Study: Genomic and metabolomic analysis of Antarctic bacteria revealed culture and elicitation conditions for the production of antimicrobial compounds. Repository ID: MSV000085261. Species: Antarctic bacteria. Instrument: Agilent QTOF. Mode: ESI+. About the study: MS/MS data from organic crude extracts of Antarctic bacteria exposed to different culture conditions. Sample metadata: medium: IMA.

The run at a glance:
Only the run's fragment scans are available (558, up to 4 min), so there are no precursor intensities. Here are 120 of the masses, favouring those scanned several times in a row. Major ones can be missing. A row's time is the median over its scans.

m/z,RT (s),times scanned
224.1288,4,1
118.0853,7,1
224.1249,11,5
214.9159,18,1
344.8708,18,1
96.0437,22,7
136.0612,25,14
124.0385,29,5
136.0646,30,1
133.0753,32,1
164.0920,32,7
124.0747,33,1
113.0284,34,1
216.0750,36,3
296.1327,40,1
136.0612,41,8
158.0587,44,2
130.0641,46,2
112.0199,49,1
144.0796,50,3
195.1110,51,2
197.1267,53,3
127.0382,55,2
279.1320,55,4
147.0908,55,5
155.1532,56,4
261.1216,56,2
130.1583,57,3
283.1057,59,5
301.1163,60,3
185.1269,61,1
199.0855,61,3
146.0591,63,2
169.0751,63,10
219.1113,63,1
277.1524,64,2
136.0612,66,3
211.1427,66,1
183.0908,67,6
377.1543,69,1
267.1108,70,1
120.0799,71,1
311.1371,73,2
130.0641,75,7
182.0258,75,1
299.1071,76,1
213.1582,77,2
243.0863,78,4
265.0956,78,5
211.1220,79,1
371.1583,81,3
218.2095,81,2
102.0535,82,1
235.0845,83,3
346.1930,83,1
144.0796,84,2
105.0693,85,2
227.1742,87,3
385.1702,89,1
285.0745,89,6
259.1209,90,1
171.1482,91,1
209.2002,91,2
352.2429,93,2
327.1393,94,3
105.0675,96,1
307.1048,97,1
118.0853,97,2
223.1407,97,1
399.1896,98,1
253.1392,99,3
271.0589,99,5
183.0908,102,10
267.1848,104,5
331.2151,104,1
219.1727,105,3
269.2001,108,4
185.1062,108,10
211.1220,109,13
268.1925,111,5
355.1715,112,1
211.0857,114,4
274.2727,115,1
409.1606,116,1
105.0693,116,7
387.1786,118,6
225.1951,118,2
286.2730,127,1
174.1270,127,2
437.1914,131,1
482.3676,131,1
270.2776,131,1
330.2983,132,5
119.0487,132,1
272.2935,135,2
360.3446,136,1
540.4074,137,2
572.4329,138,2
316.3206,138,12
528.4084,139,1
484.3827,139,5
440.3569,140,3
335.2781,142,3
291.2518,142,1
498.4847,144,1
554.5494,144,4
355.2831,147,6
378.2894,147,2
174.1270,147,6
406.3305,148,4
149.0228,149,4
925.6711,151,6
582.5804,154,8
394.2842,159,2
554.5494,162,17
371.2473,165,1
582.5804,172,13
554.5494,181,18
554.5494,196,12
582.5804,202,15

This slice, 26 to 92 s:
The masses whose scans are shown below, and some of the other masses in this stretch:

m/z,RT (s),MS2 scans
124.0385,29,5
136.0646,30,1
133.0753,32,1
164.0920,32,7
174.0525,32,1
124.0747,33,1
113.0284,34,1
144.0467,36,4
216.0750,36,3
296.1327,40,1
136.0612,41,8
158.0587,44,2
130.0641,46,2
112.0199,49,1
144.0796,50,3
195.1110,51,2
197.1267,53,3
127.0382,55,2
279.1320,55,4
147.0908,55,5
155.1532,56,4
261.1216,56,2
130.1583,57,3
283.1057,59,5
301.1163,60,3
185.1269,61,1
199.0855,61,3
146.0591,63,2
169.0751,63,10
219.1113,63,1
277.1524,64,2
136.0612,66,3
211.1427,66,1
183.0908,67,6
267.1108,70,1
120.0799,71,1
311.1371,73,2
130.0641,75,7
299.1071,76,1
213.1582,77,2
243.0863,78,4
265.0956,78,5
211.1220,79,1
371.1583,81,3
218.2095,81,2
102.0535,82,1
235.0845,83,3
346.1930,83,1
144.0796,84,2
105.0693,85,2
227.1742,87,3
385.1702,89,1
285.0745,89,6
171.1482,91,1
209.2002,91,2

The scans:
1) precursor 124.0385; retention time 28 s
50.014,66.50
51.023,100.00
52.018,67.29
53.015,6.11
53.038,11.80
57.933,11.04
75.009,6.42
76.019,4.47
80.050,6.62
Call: Composition C6H6NO2+; not identified further. Confidence 0.99.
Annotated peaks:
  80.050 C5H6N+ loss of CO2
  53.038 C4H5+ loss of C2HNO2
  52.018 C3H2N+ loss of C3H4O2
  51.023 C4H3+ loss of C2H3NO2

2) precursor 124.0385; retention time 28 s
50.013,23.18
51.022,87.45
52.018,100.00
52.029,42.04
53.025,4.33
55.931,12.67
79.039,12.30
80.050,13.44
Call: Composition C6H6NO2+; not identified further. Confidence 0.99.
Annotated peaks:
  80.050 C5H6N+ loss of CO2
  52.018 C3H2N+ loss of C3H4O2
  51.022 C4H3+ loss of C2H3NO2

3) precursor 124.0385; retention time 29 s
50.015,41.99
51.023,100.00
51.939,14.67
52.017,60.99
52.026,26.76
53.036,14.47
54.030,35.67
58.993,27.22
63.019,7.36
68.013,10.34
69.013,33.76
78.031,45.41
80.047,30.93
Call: Composition C6H6NO2+; not identified further. This scan alone may not settle the call.

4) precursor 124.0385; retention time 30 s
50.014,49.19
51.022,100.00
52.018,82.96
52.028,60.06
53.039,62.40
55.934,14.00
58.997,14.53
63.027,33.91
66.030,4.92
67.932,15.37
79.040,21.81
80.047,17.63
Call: Putatively nicotinic acid (C6H5NO2, [M+H]+): O=C(O)c1cccnc1. Class: Pyridines and derivatives.
Annotated peaks:
  53.039 C4H5+ loss of C2HNO2
  52.018 C3H2N+ loss of C3H4O2
  51.022 C4H3+ loss of C2H3NO2

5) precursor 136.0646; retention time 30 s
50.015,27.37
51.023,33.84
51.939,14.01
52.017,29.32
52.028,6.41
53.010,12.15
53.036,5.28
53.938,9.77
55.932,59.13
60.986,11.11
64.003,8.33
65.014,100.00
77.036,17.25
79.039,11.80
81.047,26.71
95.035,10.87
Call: No annotation.

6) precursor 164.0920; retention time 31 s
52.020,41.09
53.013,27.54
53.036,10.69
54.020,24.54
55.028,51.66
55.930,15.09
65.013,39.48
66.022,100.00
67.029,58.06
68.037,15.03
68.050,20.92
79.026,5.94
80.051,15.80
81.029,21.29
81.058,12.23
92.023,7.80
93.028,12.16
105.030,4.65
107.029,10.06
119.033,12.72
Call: Ion C7H10N5+, likely [M+H]+ of C7H9N5; structure open. Confidence 0.94.
Annotated peaks:
  119.033 C5H3N4+ loss of C2H7N
  92.023 C4H2N3+ loss of C3H8N2
  80.051 C5H6N+ loss of C2H4N4
  68.050 C4H6N+ loss of C3H4N4
  67.029 C3H3N2+ loss of C4H7N3
  65.013 C3HN2+ loss of C4H9N3
  55.028 C2H3N2+ loss of C5H7N3
  53.013 C2HN2+ loss of C5H9N3
  52.020 C3H2N+ loss of C4H8N4
Structure candidates for C7H9N5 [M+H]+, most likely first:
  43% 6-dimethylaminopurine, CN(C)c1ncnc2nc[nH]c12
  5% N,N-dimethylpurin-4-amine, CN(C)C12N=CN=CC1=NC=N2
  52% other

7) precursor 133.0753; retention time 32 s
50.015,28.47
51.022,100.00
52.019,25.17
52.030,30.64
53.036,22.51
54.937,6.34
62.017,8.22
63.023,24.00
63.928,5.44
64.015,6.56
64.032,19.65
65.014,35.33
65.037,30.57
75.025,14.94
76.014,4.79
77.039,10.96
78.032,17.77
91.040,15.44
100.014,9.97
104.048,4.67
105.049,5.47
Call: Ion C8H9N2+, likely [M+H]+ of C8H8N2; structure open. Confidence 0.93.
Annotated peaks:
  104.048 C7H6N+ loss of CH3N
  78.032 C5H4N+ loss of C3H5N
  77.039 C6H5+ loss of C2H4N2
  65.014 C3HN2+ loss of C5H8
  63.023 C5H3+ loss of C3H6N2
  52.019 C3H2N+ loss of C5H7N
  51.022 C4H3+ loss of C4H6N2
Structure candidates, most likely first:
  19% 2-Methylbenzimidazole, Cc1nc2ccccc2[nH]1 as [M+H]+
  10% ethylidyneazaniumyl(phenyl)azanide, CC#[N+][N-]c1ccccc1 as [M+H]+
  4% 6-methyl-1H-pyrrolo[2,3-c]pyridin-6-ium, C[n+]1ccc2cc[nH]c2c1 as [M]+
  67% other

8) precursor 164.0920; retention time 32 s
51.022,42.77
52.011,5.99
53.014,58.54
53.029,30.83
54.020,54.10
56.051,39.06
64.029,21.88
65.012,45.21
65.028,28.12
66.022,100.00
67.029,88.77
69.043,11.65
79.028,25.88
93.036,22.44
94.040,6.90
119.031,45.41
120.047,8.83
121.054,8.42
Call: Best structure, with high confidence: 6-dimethylaminopurine, CN(C)c1ncnc2nc[nH]c12 (C7H9N5, [M+H]+). Confidence 0.91. Likely class: Imidazopyrimidines.
Annotated peaks:
  79.028 C4H3N2+ loss of C3H7N3
  69.043 C3H5N2+ loss of C4H5N3
  67.029 C3H3N2+ loss of C4H7N3
  65.012 C3HN2+ loss of C4H9N3
  56.051 C3H6N+ loss of C4H4N4
  53.014 C2HN2+ loss of C5H9N3
  51.022 C4H3+ loss of C3H7N5
Structure candidates for C7H9N5 [M+H]+, most likely first:
  91% 6-dimethylaminopurine, CN(C)c1ncnc2nc[nH]c12
  9% other

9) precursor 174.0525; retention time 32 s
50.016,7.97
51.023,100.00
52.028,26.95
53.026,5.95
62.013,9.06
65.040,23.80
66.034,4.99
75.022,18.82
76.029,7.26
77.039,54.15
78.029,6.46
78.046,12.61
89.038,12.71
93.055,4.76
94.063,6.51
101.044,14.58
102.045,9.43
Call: Composition C10H8NO2+; not identified further. Confidence 0.98.
Annotated peaks:
  89.038 C7H5+ loss of C3H3NO2
  77.039 C6H5+ loss of C4H3NO2
  66.034 C4H4N+ loss of C6H4O2
  65.040 C5H5+ loss of C5H3NO2
  51.023 C4H3+ loss of C6H5NO2

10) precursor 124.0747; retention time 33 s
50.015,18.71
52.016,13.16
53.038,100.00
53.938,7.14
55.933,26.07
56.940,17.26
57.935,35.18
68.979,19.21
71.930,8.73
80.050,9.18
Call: Composition C7H10NO+; not identified further. This scan alone may not settle the call. Confidence 0.96.
Annotated peaks:
  80.050 C5H6N+ loss of C2H4O
  53.038 C4H5+ loss of C3H5NO

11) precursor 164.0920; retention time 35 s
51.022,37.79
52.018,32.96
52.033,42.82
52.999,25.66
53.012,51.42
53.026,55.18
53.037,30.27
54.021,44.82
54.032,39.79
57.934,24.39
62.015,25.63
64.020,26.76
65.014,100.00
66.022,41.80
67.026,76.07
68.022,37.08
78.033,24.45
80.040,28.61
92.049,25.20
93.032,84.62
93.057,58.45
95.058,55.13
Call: Ion C7H10N5+, likely [M+H]+ of C7H9N5; structure open. Confidence 0.86.
Annotated peaks:
  78.033 C5H4N+ loss of C2H6N4
  65.014 C3HN2+ loss of C4H9N3
  53.037 C4H5+ loss of C3H5N5
  53.012 C2HN2+ loss of C5H9N3
  52.018 C3H2N+ loss of C4H8N4
  51.022 C4H3+ loss of C3H7N5
Structure candidates, most likely first:
  35% 6-dimethylaminopurine, CN(C)c1ncnc2nc[nH]c12 as [M+H]+
  6% 3,9-dimethyladenine, Cn1cnc2c(N)nc[n+](C)c21 as [M]+
  59% other

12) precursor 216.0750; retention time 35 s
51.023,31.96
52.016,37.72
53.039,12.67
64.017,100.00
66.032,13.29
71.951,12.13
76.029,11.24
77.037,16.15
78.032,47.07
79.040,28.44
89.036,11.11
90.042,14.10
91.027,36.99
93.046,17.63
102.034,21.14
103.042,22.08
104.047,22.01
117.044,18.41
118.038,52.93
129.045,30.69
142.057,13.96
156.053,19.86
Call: Ion C11H10N3O2+, likely [M+H]+ of C11H9N3O2; structure open. This scan alone may not settle the call. Confidence 0.80.
Annotated peaks:
  129.045 C8H5N2+ loss of C3H5NO2
  118.038 C6H4N3+ loss of C5H6O2
  117.044 C7H5N2+ loss of C4H5NO2
  102.034 C7H4N+ loss of C4H6N2O2
  78.032 C5H4N+ loss of C6H6N2O2
  66.032 C4H4N+ loss of C7H6N2O2
  64.017 C4H2N+ loss of C7H8N2O2
  53.039 C4H5+ loss of C7H5N3O2
  51.023 C4H3+ loss of C7H7N3O2

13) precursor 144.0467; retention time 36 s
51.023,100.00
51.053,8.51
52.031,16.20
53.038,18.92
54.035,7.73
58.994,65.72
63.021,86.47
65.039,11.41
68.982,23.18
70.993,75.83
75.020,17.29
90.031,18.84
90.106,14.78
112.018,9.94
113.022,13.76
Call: Composition C6H10NOS+; not identified further. Confidence 0.94.
Annotated peaks:
  65.039 C5H5+ loss of CH5NOS
  63.021 C5H3+
  58.994 C2H3S+ loss of C4H7NO
  54.035 C3H4N+ loss of C3H6OS
  53.038 C4H5+ loss of C2H5NOS
  51.023 C4H3+ loss of C2H7NOS

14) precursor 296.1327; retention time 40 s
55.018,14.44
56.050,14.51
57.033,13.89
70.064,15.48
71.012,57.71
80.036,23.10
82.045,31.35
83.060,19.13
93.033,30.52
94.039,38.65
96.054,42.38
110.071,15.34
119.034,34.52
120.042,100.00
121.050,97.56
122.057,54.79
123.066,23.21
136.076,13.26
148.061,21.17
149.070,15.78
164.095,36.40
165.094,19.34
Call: Likely N6,N6-Dimethyladenosine, CN(C)c1ncnc2c1ncn2C1OC(CO)C(O)C1O (C12H17N5O4, [M+H]+). Confidence 0.79.
Annotated peaks:
  149.070 C8H9N2O+ loss of C4H9N3O3
  136.076 C8H10NO+ loss of C4H8N4O3
  110.071 C5H8N3+ loss of C7H10N2O4
  96.054 C4H6N3+
  94.039 C4H4N3+
  93.033 C6H5O+
  83.060 C4H7N2+
  71.012 C3H3O2+
  70.064 C4H8N+
  57.033 C3H5O+
  56.050 C3H6N+
  55.018 C3H3O+
Structure candidates for C12H17N5O4 [M+H]+, most likely first:
  79% N6,N6-Dimethyladenosine, CN(C)c1ncnc2c1ncn2C1OC(CO)C(O)C1O
  21% other

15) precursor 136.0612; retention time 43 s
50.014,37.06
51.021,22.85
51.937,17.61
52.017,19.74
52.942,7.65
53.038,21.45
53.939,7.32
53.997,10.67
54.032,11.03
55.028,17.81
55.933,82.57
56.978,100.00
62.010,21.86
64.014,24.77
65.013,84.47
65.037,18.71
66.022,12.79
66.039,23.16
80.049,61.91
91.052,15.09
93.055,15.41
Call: Ion formula probably C5H6N5+. Some main peaks are unassigned, so the spectrum may be mixed.

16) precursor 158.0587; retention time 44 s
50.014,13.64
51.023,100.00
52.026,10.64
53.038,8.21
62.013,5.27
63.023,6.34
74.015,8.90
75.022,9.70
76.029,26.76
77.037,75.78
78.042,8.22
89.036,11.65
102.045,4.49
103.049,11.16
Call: Composition C10H8NO+; not identified further. Confidence 0.92.
Annotated peaks:
  77.037 C6H5+ loss of C4H3NO
  63.023 C5H3+ loss of C5H5NO
  53.038 C4H5+ loss of C6H3NO
  51.023 C4H3+ loss of C6H5NO

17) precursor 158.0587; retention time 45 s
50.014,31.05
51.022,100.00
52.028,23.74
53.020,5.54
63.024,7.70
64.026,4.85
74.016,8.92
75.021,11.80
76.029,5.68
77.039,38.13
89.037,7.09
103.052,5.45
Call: Composition C10H8NO+; not identified further. Confidence 0.92.
Annotated peaks:
  77.039 C6H5+ loss of C4H3NO
  63.024 C5H3+ loss of C5H5NO
  51.022 C4H3+ loss of C6H5NO

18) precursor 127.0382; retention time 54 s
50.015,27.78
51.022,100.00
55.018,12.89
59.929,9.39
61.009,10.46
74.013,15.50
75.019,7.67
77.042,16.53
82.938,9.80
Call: Composition C6H7O3+; not identified further. Confidence 1.00.
Annotated peaks:
  55.018 C3H3O+ loss of C3H4O2
  51.022 C4H3+ loss of C2H4O3

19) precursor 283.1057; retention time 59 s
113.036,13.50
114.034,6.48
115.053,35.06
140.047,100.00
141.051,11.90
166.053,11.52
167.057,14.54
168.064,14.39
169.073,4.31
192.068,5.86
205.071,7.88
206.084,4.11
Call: Ion C16H15N2O3+, likely [M+H]+ of C16H14N2O3; structure open. Confidence 0.95. Likely class: Harmala alkaloids.
Annotated peaks:
  168.064 C8H10NO3+ loss of C8H5N
  140.047 C10H6N+ loss of C6H9NO3
  115.053 C9H7+ loss of C7H8N2O3
Structure candidates for C16H14N2O3 [M+H]+, most likely first:
  6% COC(=O)CCC(=O)c1nccc2c1[nH]c1ccccc12 (in silico)
  4% O=C(O)CCCC(=O)c1nccc2c1[nH]c1ccccc12 (in silico)
  90% other

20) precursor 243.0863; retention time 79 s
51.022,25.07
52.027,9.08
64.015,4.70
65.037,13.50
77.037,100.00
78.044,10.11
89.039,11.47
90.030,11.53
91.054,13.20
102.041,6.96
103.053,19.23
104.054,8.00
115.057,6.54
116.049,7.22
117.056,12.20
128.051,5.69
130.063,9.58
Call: [M+H]+ of C12H10N4O2. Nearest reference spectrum lumichrome, Cc1cc2nc3[nH]c(=O)[nH]c(=O)c3nc2cc1C; the fit is partial, so an isomer is as likely. (Pteridines and derivatives).
Annotated peaks:
  116.049 C8H6N+ loss of C4H5N3O2
  103.053 C8H7+ loss of C4H4N4O2
  91.054 C7H7+ loss of C5H4N4O2
  89.039 C7H5+ loss of C5H6N4O2
  77.037 C6H5+ loss of C6H6N4O2
  65.037 C5H5+ loss of C7H6N4O2
  51.022 C4H3+ loss of C8H8N4O2

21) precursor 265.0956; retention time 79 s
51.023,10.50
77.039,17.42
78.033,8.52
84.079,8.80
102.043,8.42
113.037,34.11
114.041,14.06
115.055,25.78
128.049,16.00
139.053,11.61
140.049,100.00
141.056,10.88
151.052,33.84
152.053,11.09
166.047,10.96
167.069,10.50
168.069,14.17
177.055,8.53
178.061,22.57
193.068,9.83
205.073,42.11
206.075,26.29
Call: Ion C16H13N2O2+, likely [M+H]+ of C16H12N2O2; structure open. Confidence 0.95.
Annotated peaks:
  151.052 C12H7+ loss of C4H6N2O2
  140.049 C10H6N+ loss of C6H7NO2
  139.053 C11H7+ loss of C5H6N2O2
  128.049 C9H6N+ loss of C7H7NO2
  115.055 C9H7+ loss of C7H6N2O2
  113.037 C9H5+ loss of C7H8N2O2
  78.033 C5H4N+ loss of C11H9NO2
  77.039 C6H5+ loss of C10H8N2O2
  51.023 C4H3+
Structure candidates for C16H12N2O2 [M+H]+, most likely first:
  21% Perlolyrine, OCc1ccc(-c2nccc3c2[nH]c2ccccc23)o1
  7% 2-(1H-indolizino[8,7-b]indol-2-yl)acetic acid, O=C(O)CC1=Cn2ccc3c4ccccc4nc-3c2C1
  3% [2-(9H-pyrido[3,4-b]indol-1-yl)furan-3-yl]methanol, OCc1ccoc1-c1nccc2c1[nH]c1ccccc12
  69% other

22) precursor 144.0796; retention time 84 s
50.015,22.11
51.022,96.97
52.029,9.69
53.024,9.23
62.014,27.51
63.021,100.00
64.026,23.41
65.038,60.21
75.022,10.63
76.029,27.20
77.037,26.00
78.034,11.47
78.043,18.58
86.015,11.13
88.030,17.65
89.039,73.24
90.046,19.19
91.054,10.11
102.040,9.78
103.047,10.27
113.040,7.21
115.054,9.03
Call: Composition C10H10N+; not identified further. Confidence 1.00. Likely class: Quinolines and derivatives.
Annotated peaks:
  115.054 C9H7+ loss of CH3N
  91.054 C7H7+ loss of C3H3N
  89.039 C7H5+ loss of C3H5N
  78.034 C5H4N+ loss of C5H6
  77.037 C6H5+ loss of C4H5N
  65.038 C5H5+ loss of C5H5N
  63.021 C5H3+ loss of C5H7N
  51.022 C4H3+ loss of C6H7N

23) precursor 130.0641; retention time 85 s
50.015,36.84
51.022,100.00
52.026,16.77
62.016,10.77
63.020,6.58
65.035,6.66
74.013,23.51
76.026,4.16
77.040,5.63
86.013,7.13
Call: C9H7N, seen as [M+H]+. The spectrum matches Quinoline, c1ccc2ncccc2c1 (MSI level 2). Compound class: Organoheterocyclic compounds / Quinolines and derivatives.
Annotated peaks:
  51.022 C4H3+ loss of C5H5N

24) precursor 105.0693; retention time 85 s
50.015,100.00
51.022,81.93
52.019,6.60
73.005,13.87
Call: Composition C8H9+; not identified further. Confidence 1.00.
Annotated peaks:
  51.022 C4H3+ loss of C4H6

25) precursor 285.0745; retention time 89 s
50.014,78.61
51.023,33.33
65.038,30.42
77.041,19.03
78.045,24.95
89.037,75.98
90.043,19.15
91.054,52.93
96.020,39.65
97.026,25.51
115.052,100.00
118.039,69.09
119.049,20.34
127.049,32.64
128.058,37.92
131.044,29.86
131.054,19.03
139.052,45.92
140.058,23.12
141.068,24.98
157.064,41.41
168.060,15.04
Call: Ion C16H13O5+, likely [M+H]+ of C16H12O5; structure open. Confidence 0.97.
Annotated peaks:
  157.064 C11H9O+ loss of C5H4O4
  141.068 C11H9+ loss of C5H4O5
  119.049 C8H7O+ loss of C8H6O4
  115.052 C9H7+ loss of C7H6O5
  91.054 C7H7+ loss of C9H6O5
  89.037 C7H5+ loss of C9H8O5
  65.038 C5H5+
  51.023 C4H3+
Structure candidates for C16H12O5 [M+H]+, most likely first:
  27% Glycitein, COc1cc2c(=O)c(-c3ccc(O)cc3)coc2cc1O
  73% other

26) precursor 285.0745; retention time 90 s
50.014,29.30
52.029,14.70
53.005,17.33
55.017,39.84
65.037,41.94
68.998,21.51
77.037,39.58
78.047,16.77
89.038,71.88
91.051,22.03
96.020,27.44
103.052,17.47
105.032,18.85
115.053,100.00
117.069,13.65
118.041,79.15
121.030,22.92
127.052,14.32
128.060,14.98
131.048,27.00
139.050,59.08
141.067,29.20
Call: Ion C16H13O5+, likely [M+H]+ of C16H12O5; structure open. Confidence 0.97.
Annotated peaks:
  131.048 C9H7O+ loss of C7H6O4
  127.052 C10H7+ loss of C6H6O5
  121.030 C7H5O2+ loss of C9H8O3
  117.069 C9H9+ loss of C7H4O5
  115.053 C9H7+ loss of C7H6O5
  105.032 C7H5O+ loss of C9H8O4
  103.052 C8H7+ loss of C8H6O5
  89.038 C7H5+ loss of C9H8O5
  77.037 C6H5+
  68.998 C3HO2+
  65.037 C5H5+
  55.017 C3H3O+
Structure candidates for C16H12O5 [M+H]+, most likely first:
  27% Glycitein, COc1cc2c(=O)c(-c3ccc(O)cc3)coc2cc1O
  73% other

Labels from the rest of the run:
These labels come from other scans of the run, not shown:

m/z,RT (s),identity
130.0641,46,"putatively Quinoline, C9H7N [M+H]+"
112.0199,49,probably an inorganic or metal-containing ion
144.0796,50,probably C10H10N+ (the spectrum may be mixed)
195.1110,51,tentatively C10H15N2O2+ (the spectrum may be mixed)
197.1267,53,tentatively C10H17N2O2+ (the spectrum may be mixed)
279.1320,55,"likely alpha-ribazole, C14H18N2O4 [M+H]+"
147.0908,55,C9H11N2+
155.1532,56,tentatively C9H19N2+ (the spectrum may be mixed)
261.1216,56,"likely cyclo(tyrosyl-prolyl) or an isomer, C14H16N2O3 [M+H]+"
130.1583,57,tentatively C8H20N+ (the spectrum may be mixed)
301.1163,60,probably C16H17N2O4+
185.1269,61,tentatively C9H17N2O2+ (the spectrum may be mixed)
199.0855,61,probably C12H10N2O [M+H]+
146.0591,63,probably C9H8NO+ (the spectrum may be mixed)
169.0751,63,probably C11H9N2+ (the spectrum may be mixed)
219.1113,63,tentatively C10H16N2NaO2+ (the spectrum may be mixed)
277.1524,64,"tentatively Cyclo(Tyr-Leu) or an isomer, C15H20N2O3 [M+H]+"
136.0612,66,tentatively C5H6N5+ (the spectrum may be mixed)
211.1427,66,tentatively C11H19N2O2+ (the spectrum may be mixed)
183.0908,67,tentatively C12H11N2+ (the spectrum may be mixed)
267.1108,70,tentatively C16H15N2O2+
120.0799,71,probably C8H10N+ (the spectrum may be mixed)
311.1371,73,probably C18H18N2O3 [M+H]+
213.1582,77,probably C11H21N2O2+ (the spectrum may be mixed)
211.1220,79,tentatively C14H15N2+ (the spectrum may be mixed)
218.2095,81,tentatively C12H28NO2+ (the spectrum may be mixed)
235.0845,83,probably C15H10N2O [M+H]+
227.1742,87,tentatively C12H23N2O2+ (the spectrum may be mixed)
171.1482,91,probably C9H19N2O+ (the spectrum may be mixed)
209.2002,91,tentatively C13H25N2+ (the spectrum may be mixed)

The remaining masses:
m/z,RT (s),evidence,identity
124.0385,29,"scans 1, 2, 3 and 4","putatively nicotinic acid, C6H5NO2 [M+H]+"
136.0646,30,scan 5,unknown
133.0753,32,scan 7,probably C8H8N2 [M+H]+
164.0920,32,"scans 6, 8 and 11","6-dimethylaminopurine, C7H9N5 [M+H]+"
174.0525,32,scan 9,C10H8NO2+
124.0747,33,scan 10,probably C7H10NO+
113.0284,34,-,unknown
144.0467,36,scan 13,C6H10NOS+
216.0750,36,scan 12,probably C11H9N3O2 [M+H]+
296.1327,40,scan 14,"likely N6,N6-Dimethyladenosine, C12H17N5O4 [M+H]+"
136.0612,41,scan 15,tentatively C5H6N5+ (the spectrum may be mixed)
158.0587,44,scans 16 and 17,C10H8NO+
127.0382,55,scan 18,C6H7O3+
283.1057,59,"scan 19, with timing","probably C16H14N2O3 [M+H]+, though it may just be [M+Na]+ of the molecule that gives 261.1216 (likely cyclo(tyrosyl-prolyl) or an isomer)"
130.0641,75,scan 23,"putatively Quinoline, C9H7N [M+H]+"
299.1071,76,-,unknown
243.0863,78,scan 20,"tentatively lumichrome or an isomer, C12H10N4O2 [M+H]+"
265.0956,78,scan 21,probably C16H12N2O2 [M+H]+
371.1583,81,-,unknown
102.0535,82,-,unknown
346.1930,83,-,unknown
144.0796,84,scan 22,C10H10N+
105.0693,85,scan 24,C8H9+
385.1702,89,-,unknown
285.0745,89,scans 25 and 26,probably C16H12O5 [M+H]+